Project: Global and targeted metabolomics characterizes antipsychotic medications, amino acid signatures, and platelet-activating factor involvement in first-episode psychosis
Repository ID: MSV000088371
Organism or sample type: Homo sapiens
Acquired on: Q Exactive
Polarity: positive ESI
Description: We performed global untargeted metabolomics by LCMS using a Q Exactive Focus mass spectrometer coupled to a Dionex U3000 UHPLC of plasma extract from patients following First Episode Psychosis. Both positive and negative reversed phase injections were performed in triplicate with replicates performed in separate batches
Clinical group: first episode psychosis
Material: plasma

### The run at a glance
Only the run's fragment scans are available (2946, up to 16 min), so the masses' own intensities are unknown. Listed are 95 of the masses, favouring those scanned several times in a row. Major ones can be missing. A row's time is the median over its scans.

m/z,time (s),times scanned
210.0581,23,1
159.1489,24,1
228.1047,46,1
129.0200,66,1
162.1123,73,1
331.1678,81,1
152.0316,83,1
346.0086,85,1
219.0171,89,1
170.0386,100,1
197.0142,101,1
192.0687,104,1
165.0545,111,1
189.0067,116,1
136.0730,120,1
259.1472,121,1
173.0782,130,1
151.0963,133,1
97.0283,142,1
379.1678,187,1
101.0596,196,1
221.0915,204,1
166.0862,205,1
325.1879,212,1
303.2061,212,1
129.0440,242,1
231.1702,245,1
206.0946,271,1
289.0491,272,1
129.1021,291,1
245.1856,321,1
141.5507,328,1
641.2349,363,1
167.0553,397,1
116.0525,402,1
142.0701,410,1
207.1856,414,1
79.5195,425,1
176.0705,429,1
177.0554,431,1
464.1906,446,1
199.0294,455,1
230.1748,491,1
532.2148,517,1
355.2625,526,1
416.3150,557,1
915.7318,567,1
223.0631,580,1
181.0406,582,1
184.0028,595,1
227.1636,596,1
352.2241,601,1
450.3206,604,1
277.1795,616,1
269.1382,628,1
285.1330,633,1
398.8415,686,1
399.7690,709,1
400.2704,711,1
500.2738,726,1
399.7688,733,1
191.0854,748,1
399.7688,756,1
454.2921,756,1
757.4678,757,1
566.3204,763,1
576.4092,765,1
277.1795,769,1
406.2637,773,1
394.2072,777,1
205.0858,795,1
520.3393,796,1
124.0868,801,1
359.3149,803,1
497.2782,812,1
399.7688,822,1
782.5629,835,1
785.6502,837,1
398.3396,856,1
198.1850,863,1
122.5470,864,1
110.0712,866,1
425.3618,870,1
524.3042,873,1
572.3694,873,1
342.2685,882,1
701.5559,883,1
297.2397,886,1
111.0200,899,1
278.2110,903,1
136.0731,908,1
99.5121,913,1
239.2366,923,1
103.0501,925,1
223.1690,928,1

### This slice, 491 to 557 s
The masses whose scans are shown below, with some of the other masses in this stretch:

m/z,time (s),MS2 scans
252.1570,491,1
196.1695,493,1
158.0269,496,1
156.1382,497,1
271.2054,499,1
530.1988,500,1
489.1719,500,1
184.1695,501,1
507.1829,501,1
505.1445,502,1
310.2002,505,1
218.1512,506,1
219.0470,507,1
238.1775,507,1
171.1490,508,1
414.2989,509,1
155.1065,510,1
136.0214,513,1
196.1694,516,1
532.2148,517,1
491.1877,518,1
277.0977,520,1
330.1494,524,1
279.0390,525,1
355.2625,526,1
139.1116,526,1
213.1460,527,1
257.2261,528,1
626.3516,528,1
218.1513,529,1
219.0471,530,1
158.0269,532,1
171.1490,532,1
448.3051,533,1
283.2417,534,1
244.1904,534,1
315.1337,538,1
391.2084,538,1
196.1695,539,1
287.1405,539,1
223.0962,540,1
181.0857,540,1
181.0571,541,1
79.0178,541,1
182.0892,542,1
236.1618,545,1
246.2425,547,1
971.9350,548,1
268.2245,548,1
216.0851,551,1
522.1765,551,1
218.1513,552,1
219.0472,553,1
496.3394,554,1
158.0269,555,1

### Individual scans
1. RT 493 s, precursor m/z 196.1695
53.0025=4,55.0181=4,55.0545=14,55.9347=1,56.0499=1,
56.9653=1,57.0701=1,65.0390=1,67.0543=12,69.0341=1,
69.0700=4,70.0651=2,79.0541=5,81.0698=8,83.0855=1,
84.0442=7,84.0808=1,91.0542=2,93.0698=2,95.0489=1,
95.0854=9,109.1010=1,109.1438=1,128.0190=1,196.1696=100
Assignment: C12H22NO+; most likely C12H21NO as [M+H]+. No structure assigned.
Assigned peaks:
  53.0025 = C3HO+
  55.0181 = C3H3O+
  55.0545 = C4H7+
  56.0499 = C3H6N+
  57.0701 = C4H9+
  65.0390 = C5H5+
  67.0543 = C5H7+
  69.0341 = C4H5O+
  69.0700 = C5H9+
  70.0651 = C4H8N+
  79.0541 = C6H7+
  81.0698 = C6H9+
  83.0855 = C6H11+
  84.0442 = C4H6NO+
  84.0808 = C5H10N+
  91.0542 = C7H7+
  93.0698 = C7H9+
  95.0489 = C6H7O+
  95.0854 = C7H11+
  109.1010 = C8H13+
  196.1696 = C12H22NO+ (precursor)
Candidates for C12H21NO [M+H]+, with the chance of each:
  5-[(E)-oct-1-enyl]pyrrolidin-2-one, CCCCCCC=CC1CCC(=O)N1: 0.16
  something else: 0.84

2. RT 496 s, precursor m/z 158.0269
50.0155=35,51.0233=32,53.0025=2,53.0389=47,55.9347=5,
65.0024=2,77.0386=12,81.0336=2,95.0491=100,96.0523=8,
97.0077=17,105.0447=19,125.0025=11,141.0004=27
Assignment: Tentative: Benzenesulfonamide (C6H7NO2S, [M+H]+), NS(=O)(=O)c1ccccc1, or a close isomer.
Assigned peaks:
  50.0155 = C4H2+•
  51.0233 = C4H3+
  53.0389 = C4H5+
  65.0024 = C4HO+
  77.0386 = C6H5+
  81.0336 = C5H5O+
  95.0491 = C6H7O+

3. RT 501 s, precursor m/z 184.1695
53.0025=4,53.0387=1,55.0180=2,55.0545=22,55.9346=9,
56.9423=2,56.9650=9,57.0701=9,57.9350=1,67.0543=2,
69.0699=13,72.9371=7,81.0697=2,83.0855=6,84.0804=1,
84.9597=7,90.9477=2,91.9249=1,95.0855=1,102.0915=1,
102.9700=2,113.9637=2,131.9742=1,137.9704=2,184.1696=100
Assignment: Ion formula C11H22NO+; adduct and structure open.
Assigned peaks:
  53.0025 = C3HO+
  53.0387 = C4H5+
  55.0180 = C3H3O+
  55.0545 = C4H7+
  57.0701 = C4H9+
  67.0543 = C5H7+
  69.0699 = C5H9+
  81.0697 = C6H9+
  83.0855 = C6H11+
  84.0804 = C5H10N+
  95.0855 = C7H11+
  102.0915 = C5H12NO+
  184.1696 = C11H22NO+ (precursor)

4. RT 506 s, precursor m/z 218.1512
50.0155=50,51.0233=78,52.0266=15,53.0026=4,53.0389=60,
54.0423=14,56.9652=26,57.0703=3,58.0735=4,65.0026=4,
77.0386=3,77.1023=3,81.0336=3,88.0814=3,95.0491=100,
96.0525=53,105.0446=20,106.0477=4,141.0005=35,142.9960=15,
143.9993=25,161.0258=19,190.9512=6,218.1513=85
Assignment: Ion formula C12H21NNaO+; adduct and structure open. This ion alone may not settle the call.
Assigned peaks:
  50.0155 = C4H2+•
  51.0233 = C4H3+
  53.0026 = C3HO+
  53.0389 = C4H5+
  95.0491 = C6H7O+
  218.1513 = C12H21NNaO+ (precursor)

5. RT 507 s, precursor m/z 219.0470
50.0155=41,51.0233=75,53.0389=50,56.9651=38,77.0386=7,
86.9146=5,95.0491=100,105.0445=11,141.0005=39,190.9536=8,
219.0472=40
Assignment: Best structure, with high confidence: Diphenylsulfone, O=S(=O)(c1ccccc1)c1ccccc1 (C12H10O2S, [M+H]+). Class: Benzene and substituted derivatives.
Assigned peaks:
  50.0155 = C4H2+•
  51.0233 = C4H3+
  53.0389 = C4H5+
  77.0386 = C6H5+ phenyl
  95.0491 = C6H7O+
  141.0005 = C6H5O2S+
  219.0472 = C12H11O2S+ (precursor)
Candidates for C12H10O2S [M+H]+, with the chance of each:
  Diphenylsulfone, O=S(=O)(c1ccccc1)c1ccccc1: 0.93
  something else: 0.07

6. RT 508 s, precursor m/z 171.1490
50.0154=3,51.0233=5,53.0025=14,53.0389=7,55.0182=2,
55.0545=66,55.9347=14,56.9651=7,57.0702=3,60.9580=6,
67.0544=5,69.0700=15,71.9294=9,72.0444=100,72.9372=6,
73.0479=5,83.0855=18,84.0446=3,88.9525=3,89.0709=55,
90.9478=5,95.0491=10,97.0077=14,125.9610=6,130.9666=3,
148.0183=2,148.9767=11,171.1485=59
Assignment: C9H19N2O+; most likely C9H18N2O as [M+H]+. No structure assigned.
Assigned peaks:
  51.0233 = C4H3+
  53.0025 = C3HO+
  53.0389 = C4H5+
  55.0545 = C4H7+
  67.0544 = C5H7+
  69.0700 = C5H9+
  72.0444 = C3H6NO+
  83.0855 = C6H11+
  89.0709 = C3H9N2O+
  171.1485 = C9H19N2O+ (precursor)
Candidates for C9H18N2O [M+H]+, with the chance of each:
  3-Cyclohexyl-1,1-dimethylurea, CN(C)C(=O)NC1CCCCC1: 0.39
  something else: 0.61

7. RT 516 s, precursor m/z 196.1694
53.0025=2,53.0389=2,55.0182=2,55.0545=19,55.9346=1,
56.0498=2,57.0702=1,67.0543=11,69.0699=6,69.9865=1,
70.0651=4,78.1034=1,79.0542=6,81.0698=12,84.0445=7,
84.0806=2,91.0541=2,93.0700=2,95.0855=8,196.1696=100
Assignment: C12H22NO+; most likely C12H21NO as [M+H]+. No structure assigned.
Assigned peaks:
  53.0025 = C3HO+
  53.0389 = C4H5+
  55.0182 = C3H3O+
  55.0545 = C4H7+
  56.0498 = C3H6N+
  57.0702 = C4H9+
  67.0543 = C5H7+
  69.0699 = C5H9+
  70.0651 = C4H8N+
  79.0542 = C6H7+
  81.0698 = C6H9+
  84.0445 = C4H6NO+
  84.0806 = C5H10N+
  91.0541 = C7H7+
  93.0700 = C7H9+
  95.0855 = C7H11+
  196.1696 = C12H22NO+ (precursor)
Candidates for C12H21NO [M+H]+, with the chance of each:
  5-[(E)-oct-1-enyl]pyrrolidin-2-one, CCCCCCC=CC1CCC(=O)N1: 0.16
  something else: 0.84

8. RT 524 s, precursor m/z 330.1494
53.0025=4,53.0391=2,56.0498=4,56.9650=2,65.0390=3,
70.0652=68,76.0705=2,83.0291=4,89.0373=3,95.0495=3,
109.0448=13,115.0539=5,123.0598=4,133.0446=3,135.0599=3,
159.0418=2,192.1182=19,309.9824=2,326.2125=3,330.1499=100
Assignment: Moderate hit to Paroxetine, Fc1ccc(C2CCNCC2COc2ccc3c(c2)OCO3)cc1; C19H20FNO3 as [M+H]+. The formula is firmer than the structure. (Piperidines).
Assigned peaks:
  56.0498 = C3H6N+
  70.0652 = C4H8N+
  109.0448 = C7H6F+
  115.0539 = C9H7+
  123.0598 = C8H8F+
  133.0446 = C9H6F+
  135.0599 = C9H8F+
  192.1182 = C12H15FN+
  330.1499 = C19H21FNO3+ (precursor)

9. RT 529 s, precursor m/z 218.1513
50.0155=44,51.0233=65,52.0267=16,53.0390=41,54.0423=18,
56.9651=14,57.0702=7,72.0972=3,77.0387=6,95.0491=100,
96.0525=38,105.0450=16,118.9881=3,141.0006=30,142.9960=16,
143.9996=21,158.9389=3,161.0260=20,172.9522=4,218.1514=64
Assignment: Ion formula C12H21NNaO+; adduct and structure open. This ion alone may not settle the call.
Assigned peaks:
  50.0155 = C4H2+•
  51.0233 = C4H3+
  53.0390 = C4H5+
  57.0702 = C4H9+
  77.0387 = C6H5+
  95.0491 = C6H7O+
  218.1514 = C12H21NNaO+ (precursor)

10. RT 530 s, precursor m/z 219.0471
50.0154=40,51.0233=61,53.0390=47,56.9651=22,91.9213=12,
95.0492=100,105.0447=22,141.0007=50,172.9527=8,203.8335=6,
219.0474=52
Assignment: Ion formula C12H11O2S+; adduct and structure open. Class: Benzene and substituted derivatives.
Assigned peaks:
  50.0154 = C4H2+•
  51.0233 = C4H3+
  53.0390 = C4H5+
  95.0492 = C6H7O+
  141.0007 = C6H5O2S+
  219.0474 = C12H11O2S+ (precursor)

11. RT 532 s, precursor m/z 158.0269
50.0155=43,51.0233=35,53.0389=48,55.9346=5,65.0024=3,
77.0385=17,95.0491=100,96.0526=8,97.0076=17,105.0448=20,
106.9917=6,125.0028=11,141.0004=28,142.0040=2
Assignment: Formula C6H7NO2S, ion [M+H]+. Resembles Benzenesulfonamide (NS(=O)(=O)c1ccccc1) but not peak for peak; possibly an isomer.
Assigned peaks:
  50.0155 = C4H2+•
  51.0233 = C4H3+
  53.0389 = C4H5+
  65.0024 = C4HO+
  77.0385 = C6H5+
  95.0491 = C6H7O+

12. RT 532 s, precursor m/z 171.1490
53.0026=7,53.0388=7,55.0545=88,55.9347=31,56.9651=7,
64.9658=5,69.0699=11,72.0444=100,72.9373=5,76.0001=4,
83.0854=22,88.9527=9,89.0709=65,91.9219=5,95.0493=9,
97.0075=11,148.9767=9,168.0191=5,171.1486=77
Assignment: C9H19N2O+; most likely C9H18N2O as [M+H]+. No structure assigned.
Assigned peaks:
  53.0026 = C3HO+
  53.0388 = C4H5+
  55.0545 = C4H7+
  69.0699 = C5H9+
  72.0444 = C3H6NO+
  83.0854 = C6H11+
  89.0709 = C3H9N2O+
  171.1486 = C9H19N2O+ (precursor)
Candidates for C9H18N2O [M+H]+, with the chance of each:
  3-Cyclohexyl-1,1-dimethylurea, CN(C)C(=O)NC1CCCCC1: 0.30
  N,N,4,4,6-pentamethyl-5,6-dihydro-1,3-oxazin-2-amine, CC1CC(C)(C)N=C(N(C)C)O1: 0.03
  something else: 0.67

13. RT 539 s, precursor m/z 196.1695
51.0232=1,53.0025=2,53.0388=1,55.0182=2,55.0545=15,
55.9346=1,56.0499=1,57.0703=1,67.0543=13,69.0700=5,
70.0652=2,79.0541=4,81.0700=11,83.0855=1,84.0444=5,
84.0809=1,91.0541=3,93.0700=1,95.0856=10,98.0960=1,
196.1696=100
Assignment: C12H22NO+; most likely C12H21NO as [M+H]+. No structure assigned.
Assigned peaks:
  51.0232 = C4H3+
  53.0025 = C3HO+
  53.0388 = C4H5+
  55.0182 = C3H3O+
  55.0545 = C4H7+
  56.0499 = C3H6N+
  57.0703 = C4H9+
  67.0543 = C5H7+
  69.0700 = C5H9+
  70.0652 = C4H8N+
  79.0541 = C6H7+
  81.0700 = C6H9+
  83.0855 = C6H11+
  84.0444 = C4H6NO+
  84.0809 = C5H10N+
  91.0541 = C7H7+
  93.0700 = C7H9+
  95.0856 = C7H11+
  98.0960 = C6H12N+
  196.1696 = C12H22NO+ (precursor)
Candidates for C12H21NO [M+H]+, with the chance of each:
  5-[(E)-oct-1-enyl]pyrrolidin-2-one, CCCCCCC=CC1CCC(=O)N1: 0.17
  something else: 0.83

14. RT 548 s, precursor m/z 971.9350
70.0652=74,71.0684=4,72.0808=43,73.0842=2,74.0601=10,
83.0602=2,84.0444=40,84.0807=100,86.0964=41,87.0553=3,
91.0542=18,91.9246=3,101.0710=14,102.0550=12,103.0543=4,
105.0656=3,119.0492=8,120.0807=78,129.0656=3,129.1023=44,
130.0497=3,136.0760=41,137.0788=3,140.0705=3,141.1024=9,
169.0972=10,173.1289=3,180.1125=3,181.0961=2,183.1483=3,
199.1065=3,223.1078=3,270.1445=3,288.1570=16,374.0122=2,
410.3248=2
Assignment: Low-mass fragments fit 169.0972 C8H13N2O2+, 141.1024 C7H13N2O+, 136.0760 C8H10NO+, 129.1023 C6H13N2O+, 120.0807 C8H10N+, 102.0550 C4H8NO2+, 101.0710 C4H9N2O+, 91.0542 C7H7+, 86.0964 C5H12N+, 84.0807 C5H10N+, 84.0444 C4H6NO+, 74.0601 C3H8NO+, 72.0808 C4H10N+, 70.0652 C4H8N+.

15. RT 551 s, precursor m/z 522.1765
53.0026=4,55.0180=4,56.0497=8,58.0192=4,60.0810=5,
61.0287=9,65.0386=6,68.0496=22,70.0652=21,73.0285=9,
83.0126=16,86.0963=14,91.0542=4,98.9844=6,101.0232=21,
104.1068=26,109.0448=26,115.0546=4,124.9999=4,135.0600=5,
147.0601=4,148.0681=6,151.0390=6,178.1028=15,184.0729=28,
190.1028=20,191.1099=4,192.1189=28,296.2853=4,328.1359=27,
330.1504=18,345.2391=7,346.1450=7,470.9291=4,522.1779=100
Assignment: Neutral losses: C6H8O6 to 346.1450. Low-mass fragments fit 115.0546 C9H7+, 104.1068 C5H14NO+, 101.0232 C4H5O3+, 91.0542 C7H7+, 86.0963 C5H12N+, 83.0126 C4H3O2+, 73.0285 C3H5O2+, 70.0652 C4H8N+, 68.0496 C4H6N+, 65.0386 C5H5+, 61.0287 C2H5O2+, 60.0810 C3H10N+, 56.0497 C3H6N+, 55.0180 C3H3O+.

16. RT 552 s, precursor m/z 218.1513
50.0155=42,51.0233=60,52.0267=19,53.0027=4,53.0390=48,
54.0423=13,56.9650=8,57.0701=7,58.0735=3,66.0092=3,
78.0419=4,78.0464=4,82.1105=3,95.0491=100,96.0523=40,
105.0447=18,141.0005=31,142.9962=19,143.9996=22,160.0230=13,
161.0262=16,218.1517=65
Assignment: Ion formula C12H21NNaO+; adduct and structure open. This ion alone may not settle the call.
Assigned peaks:
  50.0155 = C4H2+•
  51.0233 = C4H3+
  53.0027 = C3HO+
  53.0390 = C4H5+
  57.0701 = C4H9+
  95.0491 = C6H7O+
  218.1517 = C12H21NNaO+ (precursor)

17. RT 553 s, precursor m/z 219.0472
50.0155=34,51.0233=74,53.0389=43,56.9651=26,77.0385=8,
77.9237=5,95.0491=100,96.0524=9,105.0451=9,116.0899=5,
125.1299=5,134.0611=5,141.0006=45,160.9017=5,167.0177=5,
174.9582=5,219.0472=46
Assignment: Best structure, with high confidence: Diphenylsulfone, O=S(=O)(c1ccccc1)c1ccccc1 (C12H10O2S, [M+H]+). Class: Benzene and substituted derivatives.
Assigned peaks:
  50.0155 = C4H2+•
  51.0233 = C4H3+
  53.0389 = C4H5+
  77.0385 = C6H5+ phenyl
  95.0491 = C6H7O+
  141.0006 = C6H5O2S+
  219.0472 = C12H11O2S+ (precursor)
Candidates for C12H10O2S [M+H]+, with the chance of each:
  Diphenylsulfone, O=S(=O)(c1ccccc1)c1ccccc1: 0.92
  something else: 0.08

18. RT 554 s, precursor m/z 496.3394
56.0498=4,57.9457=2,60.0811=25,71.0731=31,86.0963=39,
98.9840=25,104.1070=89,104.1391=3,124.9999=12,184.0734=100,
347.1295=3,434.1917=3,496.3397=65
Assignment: Lipid: LPC 16:0 (C24H50NO7P, [M+H]+). The spectrum gives chain length, not branching or attachment site.
Assigned peaks:
  60.0811 = C3H10N+
  86.0963 = C5H12N+
  98.9840 = H4O4P+
  104.1070 = C5H14NO+
  124.9999 = C2H6O4P+
  184.0734 = C5H15NO4P+
  496.3397 = C24H51NO7P+ (precursor)

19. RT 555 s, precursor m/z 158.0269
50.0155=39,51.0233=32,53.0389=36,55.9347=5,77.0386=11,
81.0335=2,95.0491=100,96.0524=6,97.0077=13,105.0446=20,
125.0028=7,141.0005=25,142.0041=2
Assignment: [M+H]+ of C6H7NO2S. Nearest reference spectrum Benzenesulfonamide, NS(=O)(=O)c1ccccc1; the fit is partial, so an isomer is as likely.
Assigned peaks:
  50.0155 = C4H2+•
  51.0233 = C4H3+
  53.0389 = C4H5+
  77.0386 = C6H5+
  81.0335 = C5H5O+
  95.0491 = C6H7O+

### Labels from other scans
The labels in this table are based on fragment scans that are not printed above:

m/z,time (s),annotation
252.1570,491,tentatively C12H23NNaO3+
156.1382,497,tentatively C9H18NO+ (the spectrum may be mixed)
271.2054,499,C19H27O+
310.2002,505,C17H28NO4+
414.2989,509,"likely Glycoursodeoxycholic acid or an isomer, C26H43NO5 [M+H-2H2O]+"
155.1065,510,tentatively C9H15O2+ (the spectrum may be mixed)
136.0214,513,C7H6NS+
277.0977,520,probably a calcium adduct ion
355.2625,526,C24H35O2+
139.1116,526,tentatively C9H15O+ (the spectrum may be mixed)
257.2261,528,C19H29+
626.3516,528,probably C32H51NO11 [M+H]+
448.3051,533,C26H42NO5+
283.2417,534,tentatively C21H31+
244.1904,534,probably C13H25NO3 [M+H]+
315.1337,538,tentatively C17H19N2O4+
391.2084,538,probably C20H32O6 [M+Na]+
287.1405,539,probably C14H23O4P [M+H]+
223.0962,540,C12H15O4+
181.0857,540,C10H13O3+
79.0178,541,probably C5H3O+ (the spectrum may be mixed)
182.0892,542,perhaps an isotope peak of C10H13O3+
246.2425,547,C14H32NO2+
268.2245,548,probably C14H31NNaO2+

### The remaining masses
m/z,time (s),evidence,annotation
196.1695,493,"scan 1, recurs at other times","probably C12H21NO [M+H]+ (perhaps background, or a peak's tail)"
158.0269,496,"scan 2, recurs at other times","tentatively Benzenesulfonamide or an isomer, C6H7NO2S [M+H]+ (perhaps background, or a peak's tail)"
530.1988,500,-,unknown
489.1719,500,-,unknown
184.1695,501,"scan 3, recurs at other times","C11H22NO+ (perhaps background, or a peak's tail)"
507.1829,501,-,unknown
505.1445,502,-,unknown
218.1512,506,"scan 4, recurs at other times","probably C12H21NNaO+ (perhaps background, or a peak's tail)"
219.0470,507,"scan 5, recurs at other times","Diphenylsulfone, C12H10O2S [M+H]+, usually a lab contaminant (perhaps background, or a peak's tail)"
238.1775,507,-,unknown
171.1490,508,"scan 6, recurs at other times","probably C9H18N2O [M+H]+ (perhaps background, or a peak's tail)"
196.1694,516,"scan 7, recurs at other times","probably C12H21NO [M+H]+ (perhaps background, or a peak's tail)"
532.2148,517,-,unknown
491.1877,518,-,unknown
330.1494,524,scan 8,"tentatively Paroxetine or an isomer, C19H20FNO3 [M+H]+"
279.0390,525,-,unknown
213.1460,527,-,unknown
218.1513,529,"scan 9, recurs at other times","probably C12H21NNaO+ (perhaps background, or a peak's tail)"
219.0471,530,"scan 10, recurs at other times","C12H11O2S+ (perhaps background, or a peak's tail)"
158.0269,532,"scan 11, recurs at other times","tentatively Benzenesulfonamide or an isomer, C6H7NO2S [M+H]+ (perhaps background, or a peak's tail)"
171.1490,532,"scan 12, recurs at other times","probably C9H18N2O [M+H]+ (perhaps background, or a peak's tail)"
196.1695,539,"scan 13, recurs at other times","probably C12H21NO [M+H]+ (perhaps background, or a peak's tail)"
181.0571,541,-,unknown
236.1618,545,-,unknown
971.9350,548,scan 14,unknown
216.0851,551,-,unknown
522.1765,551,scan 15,unknown
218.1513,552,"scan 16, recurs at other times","probably C12H21NNaO+ (perhaps background, or a peak's tail)"
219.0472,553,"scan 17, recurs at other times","Diphenylsulfone, C12H10O2S [M+H]+, usually a lab contaminant (perhaps background, or a peak's tail)"
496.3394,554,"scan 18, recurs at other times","LPC 16:0, C24H50NO7P [M+H]+ (perhaps background, or a peak's tail)"
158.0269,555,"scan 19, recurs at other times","tentatively Benzenesulfonamide or an isomer, C6H7NO2S [M+H]+ (perhaps background, or a peak's tail)"